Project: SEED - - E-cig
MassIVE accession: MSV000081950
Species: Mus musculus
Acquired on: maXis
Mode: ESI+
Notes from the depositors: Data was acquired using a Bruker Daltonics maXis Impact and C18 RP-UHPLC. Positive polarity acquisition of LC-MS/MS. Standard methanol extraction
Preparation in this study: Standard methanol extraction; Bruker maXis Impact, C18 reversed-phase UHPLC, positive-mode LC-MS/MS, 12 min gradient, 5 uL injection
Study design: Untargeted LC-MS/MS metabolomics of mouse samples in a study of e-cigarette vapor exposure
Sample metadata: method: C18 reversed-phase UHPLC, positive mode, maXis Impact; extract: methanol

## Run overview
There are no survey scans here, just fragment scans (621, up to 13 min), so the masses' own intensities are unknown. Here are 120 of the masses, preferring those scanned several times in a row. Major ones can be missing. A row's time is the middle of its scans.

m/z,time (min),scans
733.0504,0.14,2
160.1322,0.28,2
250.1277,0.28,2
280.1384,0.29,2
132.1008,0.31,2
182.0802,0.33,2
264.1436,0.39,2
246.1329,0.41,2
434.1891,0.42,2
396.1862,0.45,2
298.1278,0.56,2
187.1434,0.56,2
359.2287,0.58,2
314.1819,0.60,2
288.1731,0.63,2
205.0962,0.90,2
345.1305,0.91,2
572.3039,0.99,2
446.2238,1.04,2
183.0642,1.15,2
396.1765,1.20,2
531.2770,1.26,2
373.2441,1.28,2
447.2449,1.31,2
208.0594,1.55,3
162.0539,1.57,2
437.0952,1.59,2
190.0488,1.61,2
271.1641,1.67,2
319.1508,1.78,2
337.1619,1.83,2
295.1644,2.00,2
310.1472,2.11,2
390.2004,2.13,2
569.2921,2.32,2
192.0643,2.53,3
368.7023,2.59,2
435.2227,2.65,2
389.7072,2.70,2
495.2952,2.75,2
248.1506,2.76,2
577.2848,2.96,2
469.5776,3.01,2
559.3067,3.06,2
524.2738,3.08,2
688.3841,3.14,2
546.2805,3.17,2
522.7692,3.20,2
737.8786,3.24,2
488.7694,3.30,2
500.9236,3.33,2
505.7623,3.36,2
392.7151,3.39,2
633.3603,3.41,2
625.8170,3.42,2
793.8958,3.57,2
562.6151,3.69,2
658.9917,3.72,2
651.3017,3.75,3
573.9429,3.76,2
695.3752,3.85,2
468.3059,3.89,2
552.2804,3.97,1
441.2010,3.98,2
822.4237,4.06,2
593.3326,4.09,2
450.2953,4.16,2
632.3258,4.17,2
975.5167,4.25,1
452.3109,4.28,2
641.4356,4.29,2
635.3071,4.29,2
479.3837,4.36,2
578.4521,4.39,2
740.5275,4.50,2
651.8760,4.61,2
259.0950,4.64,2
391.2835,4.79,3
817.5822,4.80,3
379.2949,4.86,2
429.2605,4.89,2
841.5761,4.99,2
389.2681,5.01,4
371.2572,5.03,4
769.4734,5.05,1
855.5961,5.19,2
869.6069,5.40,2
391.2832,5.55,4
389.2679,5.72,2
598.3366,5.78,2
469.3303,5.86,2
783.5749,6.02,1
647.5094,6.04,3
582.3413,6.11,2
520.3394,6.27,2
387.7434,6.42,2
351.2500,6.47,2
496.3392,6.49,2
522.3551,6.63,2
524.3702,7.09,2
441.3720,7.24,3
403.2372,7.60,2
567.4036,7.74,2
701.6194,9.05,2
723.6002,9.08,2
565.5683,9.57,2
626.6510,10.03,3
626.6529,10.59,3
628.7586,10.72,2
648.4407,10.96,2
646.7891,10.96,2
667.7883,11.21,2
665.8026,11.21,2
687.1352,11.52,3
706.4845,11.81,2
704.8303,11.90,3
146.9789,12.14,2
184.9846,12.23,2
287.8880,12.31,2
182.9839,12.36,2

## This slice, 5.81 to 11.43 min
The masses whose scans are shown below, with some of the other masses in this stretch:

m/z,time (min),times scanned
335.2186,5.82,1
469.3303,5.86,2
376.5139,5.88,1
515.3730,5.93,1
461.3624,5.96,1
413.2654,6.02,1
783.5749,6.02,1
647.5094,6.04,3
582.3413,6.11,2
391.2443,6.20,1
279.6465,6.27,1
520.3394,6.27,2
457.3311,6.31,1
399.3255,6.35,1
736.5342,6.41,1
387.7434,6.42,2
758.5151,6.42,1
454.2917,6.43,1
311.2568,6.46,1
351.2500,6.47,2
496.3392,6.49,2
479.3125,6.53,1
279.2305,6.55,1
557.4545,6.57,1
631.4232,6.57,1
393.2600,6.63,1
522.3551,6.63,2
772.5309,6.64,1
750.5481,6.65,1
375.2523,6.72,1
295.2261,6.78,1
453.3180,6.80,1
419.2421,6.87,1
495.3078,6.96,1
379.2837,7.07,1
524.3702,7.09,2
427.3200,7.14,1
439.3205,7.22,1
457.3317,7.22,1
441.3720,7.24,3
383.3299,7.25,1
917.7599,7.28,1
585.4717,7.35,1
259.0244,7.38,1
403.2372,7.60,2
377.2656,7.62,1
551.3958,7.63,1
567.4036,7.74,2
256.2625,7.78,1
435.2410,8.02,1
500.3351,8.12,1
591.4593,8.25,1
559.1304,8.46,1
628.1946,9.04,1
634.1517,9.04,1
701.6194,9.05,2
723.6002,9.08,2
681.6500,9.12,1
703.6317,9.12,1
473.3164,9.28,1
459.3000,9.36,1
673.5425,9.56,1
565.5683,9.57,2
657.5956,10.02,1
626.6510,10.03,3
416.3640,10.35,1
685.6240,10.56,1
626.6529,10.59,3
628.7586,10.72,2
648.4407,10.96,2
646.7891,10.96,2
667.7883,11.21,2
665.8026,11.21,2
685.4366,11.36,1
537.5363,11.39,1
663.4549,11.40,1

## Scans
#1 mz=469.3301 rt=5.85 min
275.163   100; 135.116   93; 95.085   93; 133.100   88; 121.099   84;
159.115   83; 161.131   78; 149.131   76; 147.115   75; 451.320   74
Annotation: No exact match. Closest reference: 24-oxocholesterol (LMST01010133), CC(C)C(=O)CCC(C)C1CCC2C3CC=C4CC(O)CCC4(C)C3CCC12C ([M+H-H2O]+ 383.3308), shifted by +86.0004 (+C3H2O3). That gives C30H45O4+. The formula is firmer than the structure.
Peaks: 451.320 = C30H43O3+ | 275.163 = C17H23O3+ | 161.131 = C12H17+ | 159.115 = C12H15+ | 149.131 = C11H17+ | 147.115 = C11H15+ | 135.116 = C10H15+ | 133.100 = C10H13+ | 121.099 = C9H13+ | 95.085 = C7H11+

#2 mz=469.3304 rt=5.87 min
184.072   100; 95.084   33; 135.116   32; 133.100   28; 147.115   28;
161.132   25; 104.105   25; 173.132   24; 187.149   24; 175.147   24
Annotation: Small ions: 173.132 C13H17+, 135.116 C10H15+, 104.105 C5H14NO+. Commonly read as 104.105 (choline), though other structures fit. Candidate ion formulas, none certain: C22H49N2O6S+, score 0.20.

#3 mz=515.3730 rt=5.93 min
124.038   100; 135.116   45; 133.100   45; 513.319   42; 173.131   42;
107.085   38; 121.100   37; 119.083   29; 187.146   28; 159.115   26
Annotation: The ion is C32H51O5+. (p = 0.97). Class: Prenol lipids.
Peaks: 187.146 = C14H19+ | 173.131 = C13H17+ | 159.115 = C12H15+ | 135.116 = C10H15+ | 133.100 = C10H13+ | 121.100 = C9H13+ | 119.083 = C9H11+ | 107.085 = C8H11+

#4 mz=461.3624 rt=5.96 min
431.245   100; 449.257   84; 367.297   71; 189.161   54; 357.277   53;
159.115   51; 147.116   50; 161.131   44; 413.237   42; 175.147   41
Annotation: Tentative composition C29H49O4+. (p = 0.80).
Peaks: 367.297 = C26H39O+ | 357.277 = C24H37O2+ | 189.161 = C14H21+ | 175.147 = C13H19+ | 161.131 = C12H17+ | 159.115 = C12H15+ | 147.116 = C11H15+

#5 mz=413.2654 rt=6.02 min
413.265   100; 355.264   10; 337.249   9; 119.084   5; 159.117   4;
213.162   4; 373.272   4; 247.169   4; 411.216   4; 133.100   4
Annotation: Tentative composition C24H38NaO4+. This spectrum alone may not be enough to confirm it. (p = 0.55).
Ranked candidates for C24H38O4 [M+Na]+: Apocholic acid, CC(CCC(=O)O)C1CCC2=C3CCC4CC(O)CCC4(C)C3CC(O)C21C, p=24% | 7alpha-hydroxy-3-oxo-5beta-cholan-24-oate, CC(CCC(=O)O)C1CCC2C3C(O)CC4CC(=O)CCC4(C)C3CCC12C, p=4% | other, p=72%
Peaks: 413.265 = precursor | 373.272 = C24H37O3+ | 247.169 = C16H23O2+ | 213.162 = C16H21+ | 133.100 = C10H13+ | 119.084 = C9H11+

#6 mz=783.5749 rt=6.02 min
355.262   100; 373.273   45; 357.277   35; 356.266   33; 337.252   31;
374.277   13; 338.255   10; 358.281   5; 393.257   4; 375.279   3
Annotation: [M+H]+ of C48H78O8; a weak lead is CC(CCC(=O)O)C1CCC2C3C(O)CC4CC(OC(=O)CCC(C)C5CCC6C7C(O)CC8CC(O)CCC8(C)C7CC(O)C56C)CCC4(C)C3CCC12C or something close to it. (p = 0.51).
Ranked candidates for C48H78O8 [M+H]+: CC(CCC(=O)O)C1CCC2C3C(O)CC4CC(OC(=O)CCC(C)C5CCC6C7C(O)CC8CC(O)CCC8(C)C7CC(O)C56C)CCC4(C)C3CCC12C, p=42% | CC(CCC(=O)OC1CCC2(C)C(C1)CC(O)C1C2CC(O)C2(C)C(C(C)CCC(=O)O)CCC12)C1CCC2C3CCC4CC(O)CCC4(C)C3CC(O)C12C, p=12% | CC(CCC(=O)OC1CCC2(C)C(C1)CC(O)C1C2CC(O)C2(C)C(C(C)CCC(=O)O)CCC12)C1CCC2C3C(O)CC4CC(O)CCC4(C)C3CCC12C, p=7% | other, p=39%
Peaks: 373.273 = C24H37O3+ | 357.277 = C24H37O2+ | 355.262 = C24H35O2+ | 337.252 = C24H33O+

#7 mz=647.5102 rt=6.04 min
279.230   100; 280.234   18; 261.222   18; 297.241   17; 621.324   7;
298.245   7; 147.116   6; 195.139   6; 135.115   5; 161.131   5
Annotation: Tentative composition C36H71O9+. (p = 0.57).
Peaks: 297.241 = C18H33O3+ | 279.230 = C18H31O2+ | 161.131 = C12H17+ | 147.116 = C11H15+ | 135.115 = C10H15+

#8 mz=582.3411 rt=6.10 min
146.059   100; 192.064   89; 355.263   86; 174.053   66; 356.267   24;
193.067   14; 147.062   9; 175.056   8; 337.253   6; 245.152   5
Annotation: Formula C31H51NO7S ([M+H]+), rings plus double bonds: 7. No structure assigned.
Peaks: 245.152 = C16H21O2+ | 192.064 = C10H10NO3+ | 174.053 = C10H8NO2+ | 146.059 = C9H8NO+

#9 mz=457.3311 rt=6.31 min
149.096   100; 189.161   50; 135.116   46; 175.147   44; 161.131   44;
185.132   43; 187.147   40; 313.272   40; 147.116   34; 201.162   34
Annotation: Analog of Betulonic acid (C=C(C)C1CCC2(C(=O)O)CCC3(C)C(CCC4C5(C)CCC(=O)C(C)(C)C5CCC43C)C12); mass difference +1.9793, +O -CH2. Likely C29H44O4, observed as [M+H]+. The link is tentative.
Peaks: 201.162 = C15H21+ | 189.161 = C14H21+ | 187.147 = C14H19+ | 185.132 = C14H17+ | 175.147 = C13H19+ | 161.131 = C12H17+ | 149.096 = C10H13O+ | 147.116 = C11H15+ | 135.116 = C10H15+

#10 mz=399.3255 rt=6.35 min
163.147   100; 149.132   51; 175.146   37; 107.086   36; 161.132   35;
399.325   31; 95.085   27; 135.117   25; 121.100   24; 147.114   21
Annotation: The ion is C27H43O2+. (p = 1.00).
Peaks: 399.325 = precursor | 175.146 = C13H19+ | 163.147 = C12H19+ | 161.132 = C12H17+ | 149.132 = C11H17+ | 135.117 = C10H15+ | 121.100 = C9H13+ | 107.086 = C8H11+ | 95.085 = C7H11+

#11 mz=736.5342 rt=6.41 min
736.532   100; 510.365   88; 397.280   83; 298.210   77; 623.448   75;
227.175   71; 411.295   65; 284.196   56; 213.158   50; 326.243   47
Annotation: Unassigned.

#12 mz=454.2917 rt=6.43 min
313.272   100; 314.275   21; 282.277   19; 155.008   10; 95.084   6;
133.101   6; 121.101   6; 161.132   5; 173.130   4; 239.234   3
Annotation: [M+H]+ of LPE 16:0, C21H44NO7P (rule-based lipid annotation).
Peaks: 313.272 = C19H37O3+ | 282.277 = C18H36NO+ | 173.130 = C13H17+ | 161.132 = C12H17+ | 155.008 = C3H8O5P+ | 133.101 = C10H13+ | 121.101 = C9H13+ | 95.084 = C7H11+

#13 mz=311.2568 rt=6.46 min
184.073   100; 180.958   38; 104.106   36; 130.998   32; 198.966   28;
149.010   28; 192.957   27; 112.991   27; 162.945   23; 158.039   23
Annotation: Small ions: 104.106 C5H14NO+. Commonly read as 104.106 (choline), though other structures fit.

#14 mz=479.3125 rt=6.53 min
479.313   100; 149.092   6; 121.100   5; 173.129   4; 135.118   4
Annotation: Tentative composition C29H44NaO4+. (p = 0.88).
Peaks: 479.313 = precursor | 149.092 = C8H14NaO+ | 121.100 = C9H13+

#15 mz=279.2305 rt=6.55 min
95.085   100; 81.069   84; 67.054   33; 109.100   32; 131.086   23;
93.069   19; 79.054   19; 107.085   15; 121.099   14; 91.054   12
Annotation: The ion is C18H31O2+. (p = 1.00). Class: Fatty Acyls.
Peaks: 121.099 = C9H13+ | 109.100 = C8H13+ | 107.085 = C8H11+ | 95.085 = C7H11+ | 93.069 = C7H9+ | 91.054 = C7H7+ | 81.069 = C6H9+ | 79.054 = C6H7+ | 67.054 = C5H7+

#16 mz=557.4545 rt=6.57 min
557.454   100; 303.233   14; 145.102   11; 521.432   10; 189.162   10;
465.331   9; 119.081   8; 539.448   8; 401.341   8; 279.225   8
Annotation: Tentative composition C36H61O4+.

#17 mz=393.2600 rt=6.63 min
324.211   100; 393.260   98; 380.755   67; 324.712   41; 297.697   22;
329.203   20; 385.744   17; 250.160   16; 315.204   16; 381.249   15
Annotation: Not annotated.

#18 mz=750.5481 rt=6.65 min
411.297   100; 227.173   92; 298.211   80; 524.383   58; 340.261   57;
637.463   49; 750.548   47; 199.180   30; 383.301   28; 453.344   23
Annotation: Ion C39H72N7O7+, likely [M+H]+ of C39H71N7O7; structure open. (p = 0.98). Class: Carboxylic acids and derivatives.
Peaks: 750.548 = precursor | 453.344 = C29H45N2O2+ | 340.261 = C23H34NO+ | 298.211 = C15H28N3O3+ | 227.173 = C12H23N2O2+ | 199.180 = C11H23N2O+

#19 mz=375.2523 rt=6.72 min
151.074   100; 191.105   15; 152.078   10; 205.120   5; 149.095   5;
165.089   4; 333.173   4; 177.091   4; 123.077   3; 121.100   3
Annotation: Tentatively CC(=CCCC1(C)CCc2cc(O)c(C)c(C)c2O1)CCCC(C)C(=O)O (C23H34O4, [M+H]+). (p = 0.58).
Ranked candidates for C23H34O4 [M+H]+: CC(=CCCC1(C)CCc2cc(O)c(C)c(C)c2O1)CCCC(C)C(=O)O, p=58% | other, p=42%
Peaks: 205.120 = C13H17O2+ | 191.105 = C12H15O2+ | 165.089 = C10H13O2+ | 151.074 = C9H11O2+ | 149.095 = C10H13O+

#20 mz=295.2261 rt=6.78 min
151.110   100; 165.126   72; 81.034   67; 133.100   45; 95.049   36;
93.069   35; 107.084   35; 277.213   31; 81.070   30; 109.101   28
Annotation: Likely the lipid FA 18:3;O (C18H30O3, [M+H]+). (p = 0.70).
Peaks: 277.213 = C18H29O2+ | 165.126 = C11H17O+ | 151.110 = C10H15O+ | 133.100 = C10H13+ | 109.101 = C8H13+ | 107.084 = C8H11+ | 95.049 = C6H7O+ | 93.069 = C7H9+ | 81.070 = C6H9+ | 81.034 = C5H5O+

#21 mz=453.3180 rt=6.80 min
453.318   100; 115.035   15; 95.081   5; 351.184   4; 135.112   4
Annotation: Ion C24H46NaO6+, likely [M+Na]+ of C24H46O6; structure open. (p = 0.72).
Ranked candidates for C24H46O6 [M+Na]+: Sorbitan stearate, CCCCCCCCCCCCCCCCCC(=O)OCC(O)C1OCC(O)C1O, p=38% | other, p=62%
Peaks: 453.318 = precursor | 115.035 = C3H8NaO3+

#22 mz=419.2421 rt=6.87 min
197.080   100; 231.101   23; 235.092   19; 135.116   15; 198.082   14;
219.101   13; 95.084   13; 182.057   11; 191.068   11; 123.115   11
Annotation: The ion is C24H35O6+. (p = 0.99). Class: Prenol lipids.
Peaks: 231.101 = C14H15O3+ | 219.101 = C13H15O3+ | 197.080 = C10H13O4+ | 191.068 = C11H11O3+ | 135.116 = C10H15+ | 123.115 = C9H15+ | 95.084 = C7H11+

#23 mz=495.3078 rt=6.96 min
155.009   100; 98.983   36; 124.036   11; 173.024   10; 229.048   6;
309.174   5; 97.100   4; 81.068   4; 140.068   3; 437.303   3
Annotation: Ion C24H48O8P+, likely [M+H]+ of C24H47O8P; structure open. (p = 0.97). Class: Glycerophospholipids.
Peaks: 155.009 = C3H8O5P+ | 98.983 = H4O4P+

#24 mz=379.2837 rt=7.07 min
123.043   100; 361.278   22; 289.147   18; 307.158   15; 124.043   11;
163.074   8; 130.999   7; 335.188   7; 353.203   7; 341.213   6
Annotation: Candidate ion formulas, none certain: C23H39O4+, score 0.14.

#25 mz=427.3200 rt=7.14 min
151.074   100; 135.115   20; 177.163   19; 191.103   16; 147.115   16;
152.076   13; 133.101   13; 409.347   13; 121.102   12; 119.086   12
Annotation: Tentative composition C28H43O3+. (p = 0.69).
Peaks: 191.103 = C12H15O2+ | 177.163 = C13H21+ | 151.074 = C9H11O2+ | 147.115 = C11H15+ | 135.115 = C10H15+ | 133.101 = C10H13+

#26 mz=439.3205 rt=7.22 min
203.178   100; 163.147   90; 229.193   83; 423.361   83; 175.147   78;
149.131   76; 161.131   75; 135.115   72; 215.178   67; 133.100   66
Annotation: Small ions: 163.147 C12H19+, 161.131 C12H17+, 133.100 C10H13+. Candidate ion formulas, none certain: C29H43O3+, score 0.46.

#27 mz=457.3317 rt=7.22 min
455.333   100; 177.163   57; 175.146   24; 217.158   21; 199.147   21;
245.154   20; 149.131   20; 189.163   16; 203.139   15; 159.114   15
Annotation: Tentative composition C29H45O4+. (p = 0.61).
Ranked candidates for C29H44O4 [M+H]+: CC12CCC(C(=O)O)CC1C1=CC(=O)C3C4(C)CCC(O)C(C)(C)C4CCC3(C)C1(C)CC2, p=26% | CC(C)=CCCC1=C2C(CC3(C)C2CC(O)C2C4(C)CCC(O)C(C)C4CCC23C)OC1=O, p=11% | 30-Norhederagenin, C=C1CCC2(C(=O)O)CCC3(C)C(=CCC4C5(C)CCC(O)C(C)(CO)C5CCC43C)C2C1, p=5% | COC(=O)C1CCC2(C)CCC3C(=CC(=O)C4C3(C)CCC3C(C)(C)C(O)CCC34C)C2C1, p=3% | other, p=55%
Peaks: 217.158 = C15H21O+ | 199.147 = C15H19+ | 189.163 = C14H21+ | 177.163 = C13H21+ | 175.146 = C13H19+ | 149.131 = C11H17+

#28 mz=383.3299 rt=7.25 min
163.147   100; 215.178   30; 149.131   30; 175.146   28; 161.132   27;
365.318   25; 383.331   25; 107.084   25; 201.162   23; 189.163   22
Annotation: The ion is C27H43O+. (p = 1.00).
Peaks: 383.331 = precursor | 365.318 = C27H41+ | 215.178 = C16H23+ | 201.162 = C15H21+ | 189.163 = C14H21+ | 175.146 = C13H19+ | 163.147 = C12H19+ | 161.132 = C12H17+ | 149.131 = C11H17+ | 107.084 = C8H11+

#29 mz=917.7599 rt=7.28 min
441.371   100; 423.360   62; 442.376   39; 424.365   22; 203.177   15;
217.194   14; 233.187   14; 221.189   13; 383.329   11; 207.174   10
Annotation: The ion is C60H101O6+. (p = 0.97). Class: Prenol lipids.
Peaks: 441.371 = C30H49O2+ | 423.360 = C30H47O+ | 383.329 = C27H43O+ | 233.187 = C16H25O+ | 221.189 = C15H25O+ | 217.194 = C16H25+ | 207.174 = C14H23O+ | 203.177 = C15H23+

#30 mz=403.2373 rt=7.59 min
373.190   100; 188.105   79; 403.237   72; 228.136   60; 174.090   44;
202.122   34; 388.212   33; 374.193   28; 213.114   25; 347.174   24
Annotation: Losses from the precursor: C4H8 to 347.174. Candidate ion formulas, none certain: C26H31N2O2+, score 0.77; C18H35N4O4S+, score 0.12. Top candidate: [M+H]+ of C26H30N2O2. If C26H31N2O2+: fragments: 373.190 C24H25N2O2+, 347.174 C22H23N2O2+, 228.136 C15H18NO+, 202.122 C13H16NO+, 188.105 C12H14NO+, 174.090 C11H12NO+.

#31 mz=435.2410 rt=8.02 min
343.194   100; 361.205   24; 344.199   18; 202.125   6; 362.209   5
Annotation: Candidate ion formulas, none certain: C22H35N4O3S+, score 0.09.

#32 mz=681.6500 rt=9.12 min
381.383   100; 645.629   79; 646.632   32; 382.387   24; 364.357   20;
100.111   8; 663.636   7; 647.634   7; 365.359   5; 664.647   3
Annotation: [M+H]+ of C42H84N2O4; a weak lead is CCCCCCC(O)CCCCCCCCCCC(=O)NCCCCCCNC(=O)CCCCCCCCCCC(O)CCCCCC or something close to it. (p = 0.51). Class: Fatty Acyls.
Peaks: 663.636 = C42H83N2O3+ | 645.629 = C42H81N2O2+ | 381.383 = C24H49N2O+ | 364.357 = C24H46NO+ | 100.111 = C6H14N+

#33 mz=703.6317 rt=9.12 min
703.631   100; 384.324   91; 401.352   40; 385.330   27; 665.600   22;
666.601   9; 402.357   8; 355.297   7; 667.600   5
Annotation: Elutes with scan 32, and together they fit one molecule, C42H84N2O4, as [M+H]+ there and [M+Na]+ here. So this ion is probably C42H84N2NaO4+.
Peaks: 703.631 = precursor | 355.297 = C25H39O+

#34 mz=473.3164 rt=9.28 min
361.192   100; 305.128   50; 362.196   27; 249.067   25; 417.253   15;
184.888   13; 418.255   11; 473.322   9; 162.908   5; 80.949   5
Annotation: Ion C29H46O3P+, likely [M+H]+ of C29H45O3P; structure open. (p = 0.93). Class: Benzene and substituted derivatives.
Ranked candidates for C29H45O3P [M+H]+: CC(C)(C)c1ccc(OP(C)(=O)Oc2ccc(C(C)(C)C)cc2C(C)(C)C)c(C(C)(C)C)c1, p=25% | bis(2,4-ditert-butylphenyl) methyl phosphite, COP(Oc1ccc(C(C)(C)C)cc1C(C)(C)C)Oc1ccc(C(C)(C)C)cc1C(C)(C)C, p=14% | Cc1cc(C(C)(C)C)c(OP(O)Oc2ccc(C(C)(C)C)cc2C(C)(C)C)c(C(C)(C)C)c1, p=11% | other, p=50%
Peaks: 417.253 = C25H38O3P+ | 361.192 = C21H30O3P+ | 305.128 = C17H22O3P+

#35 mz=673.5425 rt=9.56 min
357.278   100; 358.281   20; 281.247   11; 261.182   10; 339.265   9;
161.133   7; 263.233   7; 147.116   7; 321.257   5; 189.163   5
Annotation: Likely CCCCCCCCC=CCCCCCCCC(=O)OC1CCC2(C)C(C1)CC(O)C1C2CC(O)C2(C)C(C(C)CCC(=O)O)CCC12 or a close isomer (C42H72O6, [M+H]+). (p = 0.77). Class: Steroids and steroid derivatives.
Peaks: 357.278 = C24H37O2+ | 339.265 = C24H35O+ | 321.257 = C24H33+ | 281.247 = C18H33O2+ | 263.233 = C18H31O+ | 261.182 = C17H25O2+ | 189.163 = C14H21+ | 147.116 = C11H15+

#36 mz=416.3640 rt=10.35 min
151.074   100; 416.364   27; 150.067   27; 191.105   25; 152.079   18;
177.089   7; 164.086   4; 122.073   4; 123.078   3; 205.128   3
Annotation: Candidate ion formulas, none certain: C26H46N3O+, score 0.12; C24H51NO2P+, score 0.09.

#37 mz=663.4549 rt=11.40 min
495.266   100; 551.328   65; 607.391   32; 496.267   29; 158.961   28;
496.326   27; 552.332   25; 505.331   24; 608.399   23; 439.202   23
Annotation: Likely Tris(2,4-di-tert-butylphenyl)phosphate, CC(C)(C)c1ccc(OP(=O)(Oc2ccc(C(C)(C)C)cc2C(C)(C)C)Oc2ccc(C(C)(C)C)cc2C(C)(C)C)c(C(C)(C)C)c1 (C42H63O4P, [M+H]+). (p = 0.78).
Ranked candidates for C42H63O4P [M+H]+: Tris(2,4-di-tert-butylphenyl)phosphate, CC(C)(C)c1ccc(OP(=O)(Oc2ccc(C(C)(C)C)cc2C(C)(C)C)Oc2ccc(C(C)(C)C)cc2C(C)(C)C)c(C(C)(C)C)c1, p=78% | other, p=22%
Peaks: 607.391 = C38H56O4P+ | 551.328 = C34H48O4P+ | 495.266 = C30H40O4P+ | 439.202 = C26H32O4P+

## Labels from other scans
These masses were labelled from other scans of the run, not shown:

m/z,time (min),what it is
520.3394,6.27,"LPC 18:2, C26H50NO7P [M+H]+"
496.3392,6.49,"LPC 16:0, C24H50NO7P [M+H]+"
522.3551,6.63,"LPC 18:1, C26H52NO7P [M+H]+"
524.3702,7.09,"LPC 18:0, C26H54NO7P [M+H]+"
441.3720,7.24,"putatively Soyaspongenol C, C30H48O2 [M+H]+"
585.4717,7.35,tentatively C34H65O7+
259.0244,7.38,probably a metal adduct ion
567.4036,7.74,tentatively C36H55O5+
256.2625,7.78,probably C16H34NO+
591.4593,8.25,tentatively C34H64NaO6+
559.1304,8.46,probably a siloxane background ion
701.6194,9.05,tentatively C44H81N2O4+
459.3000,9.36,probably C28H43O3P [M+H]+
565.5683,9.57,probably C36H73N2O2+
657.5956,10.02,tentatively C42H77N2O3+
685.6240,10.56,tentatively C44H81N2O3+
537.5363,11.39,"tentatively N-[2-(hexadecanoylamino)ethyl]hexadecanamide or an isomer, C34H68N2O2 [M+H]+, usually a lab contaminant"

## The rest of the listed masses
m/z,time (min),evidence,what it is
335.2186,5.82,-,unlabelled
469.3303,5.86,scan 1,C30H45O4+
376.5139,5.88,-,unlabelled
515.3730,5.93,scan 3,C32H51O5+
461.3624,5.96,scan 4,tentatively C29H49O4+
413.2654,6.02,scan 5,tentatively C24H38NaO4+
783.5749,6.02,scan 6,"tentatively CC(CCC(=O)O)C1CCC2C3C(O)CC4CC(OC(=O)CCC(C)C5CCC6C7C(O)CC8CC(O)CCC8(C)C7CC(O)C56C)CCC4(C)C3CCC12C or an isomer, C48H78O8 [M+H]+"
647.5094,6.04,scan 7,tentatively C36H71O9+
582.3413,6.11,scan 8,probably C31H51NO7S [M+H]+
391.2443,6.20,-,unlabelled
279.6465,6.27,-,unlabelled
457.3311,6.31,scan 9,probably C29H44O4 [M+H]+
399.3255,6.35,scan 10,C27H43O2+
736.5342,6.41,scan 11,unlabelled
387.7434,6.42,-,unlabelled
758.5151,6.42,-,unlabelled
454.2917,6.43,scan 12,"LPE 16:0, C21H44NO7P [M+H]+"
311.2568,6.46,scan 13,unlabelled
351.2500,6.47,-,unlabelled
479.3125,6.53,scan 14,tentatively C29H44NaO4+
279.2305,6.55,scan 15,C18H31O2+
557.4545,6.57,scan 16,tentatively C36H61O4+
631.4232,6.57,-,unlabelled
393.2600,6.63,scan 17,unlabelled
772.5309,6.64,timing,probably [M+Na]+ of the molecule that gives 750.5481 (C39H71N7O7)
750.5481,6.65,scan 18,probably C39H71N7O7 [M+H]+
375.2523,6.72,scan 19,"tentatively CC(=CCCC1(C)CCc2cc(O)c(C)c(C)c2O1)CCCC(C)C(=O)O, C23H34O4 [M+H]+"
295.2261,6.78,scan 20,"likely FA 18:3;O, C18H30O3 [M+H]+"
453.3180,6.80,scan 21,probably C24H46O6 [M+Na]+
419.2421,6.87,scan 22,C24H35O6+
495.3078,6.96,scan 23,probably C24H47O8P [M+H]+
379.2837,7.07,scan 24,unlabelled
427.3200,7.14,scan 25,tentatively C28H43O3+
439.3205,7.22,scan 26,unlabelled
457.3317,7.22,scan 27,tentatively C29H45O4+
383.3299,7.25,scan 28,C27H43O+
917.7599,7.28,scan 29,C60H101O6+
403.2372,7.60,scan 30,unlabelled
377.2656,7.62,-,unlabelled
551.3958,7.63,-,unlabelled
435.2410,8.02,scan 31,unlabelled
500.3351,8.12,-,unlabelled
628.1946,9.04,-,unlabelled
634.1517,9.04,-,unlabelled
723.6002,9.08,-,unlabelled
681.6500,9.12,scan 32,"tentatively CCCCCCC(O)CCCCCCCCCCC(=O)NCCCCCCNC(=O)CCCCCCCCCCC(O)CCCCCC or an isomer, C42H84N2O4 [M+H]+, usually a lab contaminant"
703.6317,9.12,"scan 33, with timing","probably [M+Na]+ of the molecule that gives 681.6500 (C42H84N2O4), usually a lab contaminant"
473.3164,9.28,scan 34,probably C29H45O3P [M+H]+
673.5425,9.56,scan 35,"likely CCCCCCCCC=CCCCCCCCC(=O)OC1CCC2(C)C(C1)CC(O)C1C2CC(O)C2(C)C(C(C)CCC(=O)O)CCC12 or an isomer, C42H72O6 [M+H]+"
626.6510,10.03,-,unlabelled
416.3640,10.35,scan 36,unlabelled
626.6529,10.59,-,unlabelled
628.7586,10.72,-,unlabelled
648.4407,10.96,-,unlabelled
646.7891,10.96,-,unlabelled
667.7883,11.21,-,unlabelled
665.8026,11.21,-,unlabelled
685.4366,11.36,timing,"probably [M+Na]+ of the molecule that gives 663.4549 (likely Tris(2,4-di-tert-butylphenyl)phosphate), usually a lab contaminant"
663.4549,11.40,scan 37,"likely Tris(2,4-di-tert-butylphenyl)phosphate, C42H63O4P [M+H]+, usually a lab contaminant"

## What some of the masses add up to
- At 6.65 min, 2 masses probably come from one molecule, C39H71N7O7: 750.5481 [M+H]+ and 772.5309 [M+Na]+.
- At 9.12 min, 2 masses probably come from one molecule, tentatively CCCCCCC(O)CCCCCCCCCCC(=O)NCCCCCCNC(=O)CCCCCCCCCCC(O)CCCCCC or an isomer (C42H84N2O4), usually a lab contaminant: 681.6500 [M+H]+ and 703.6317 [M+Na]+.
- At 11.40 min, 2 masses probably come from one molecule, likely Tris(2,4-di-tert-butylphenyl)phosphate (C42H63O4P), usually a lab contaminant: 663.4549 [M+H]+ and 685.4366 [M+Na]+.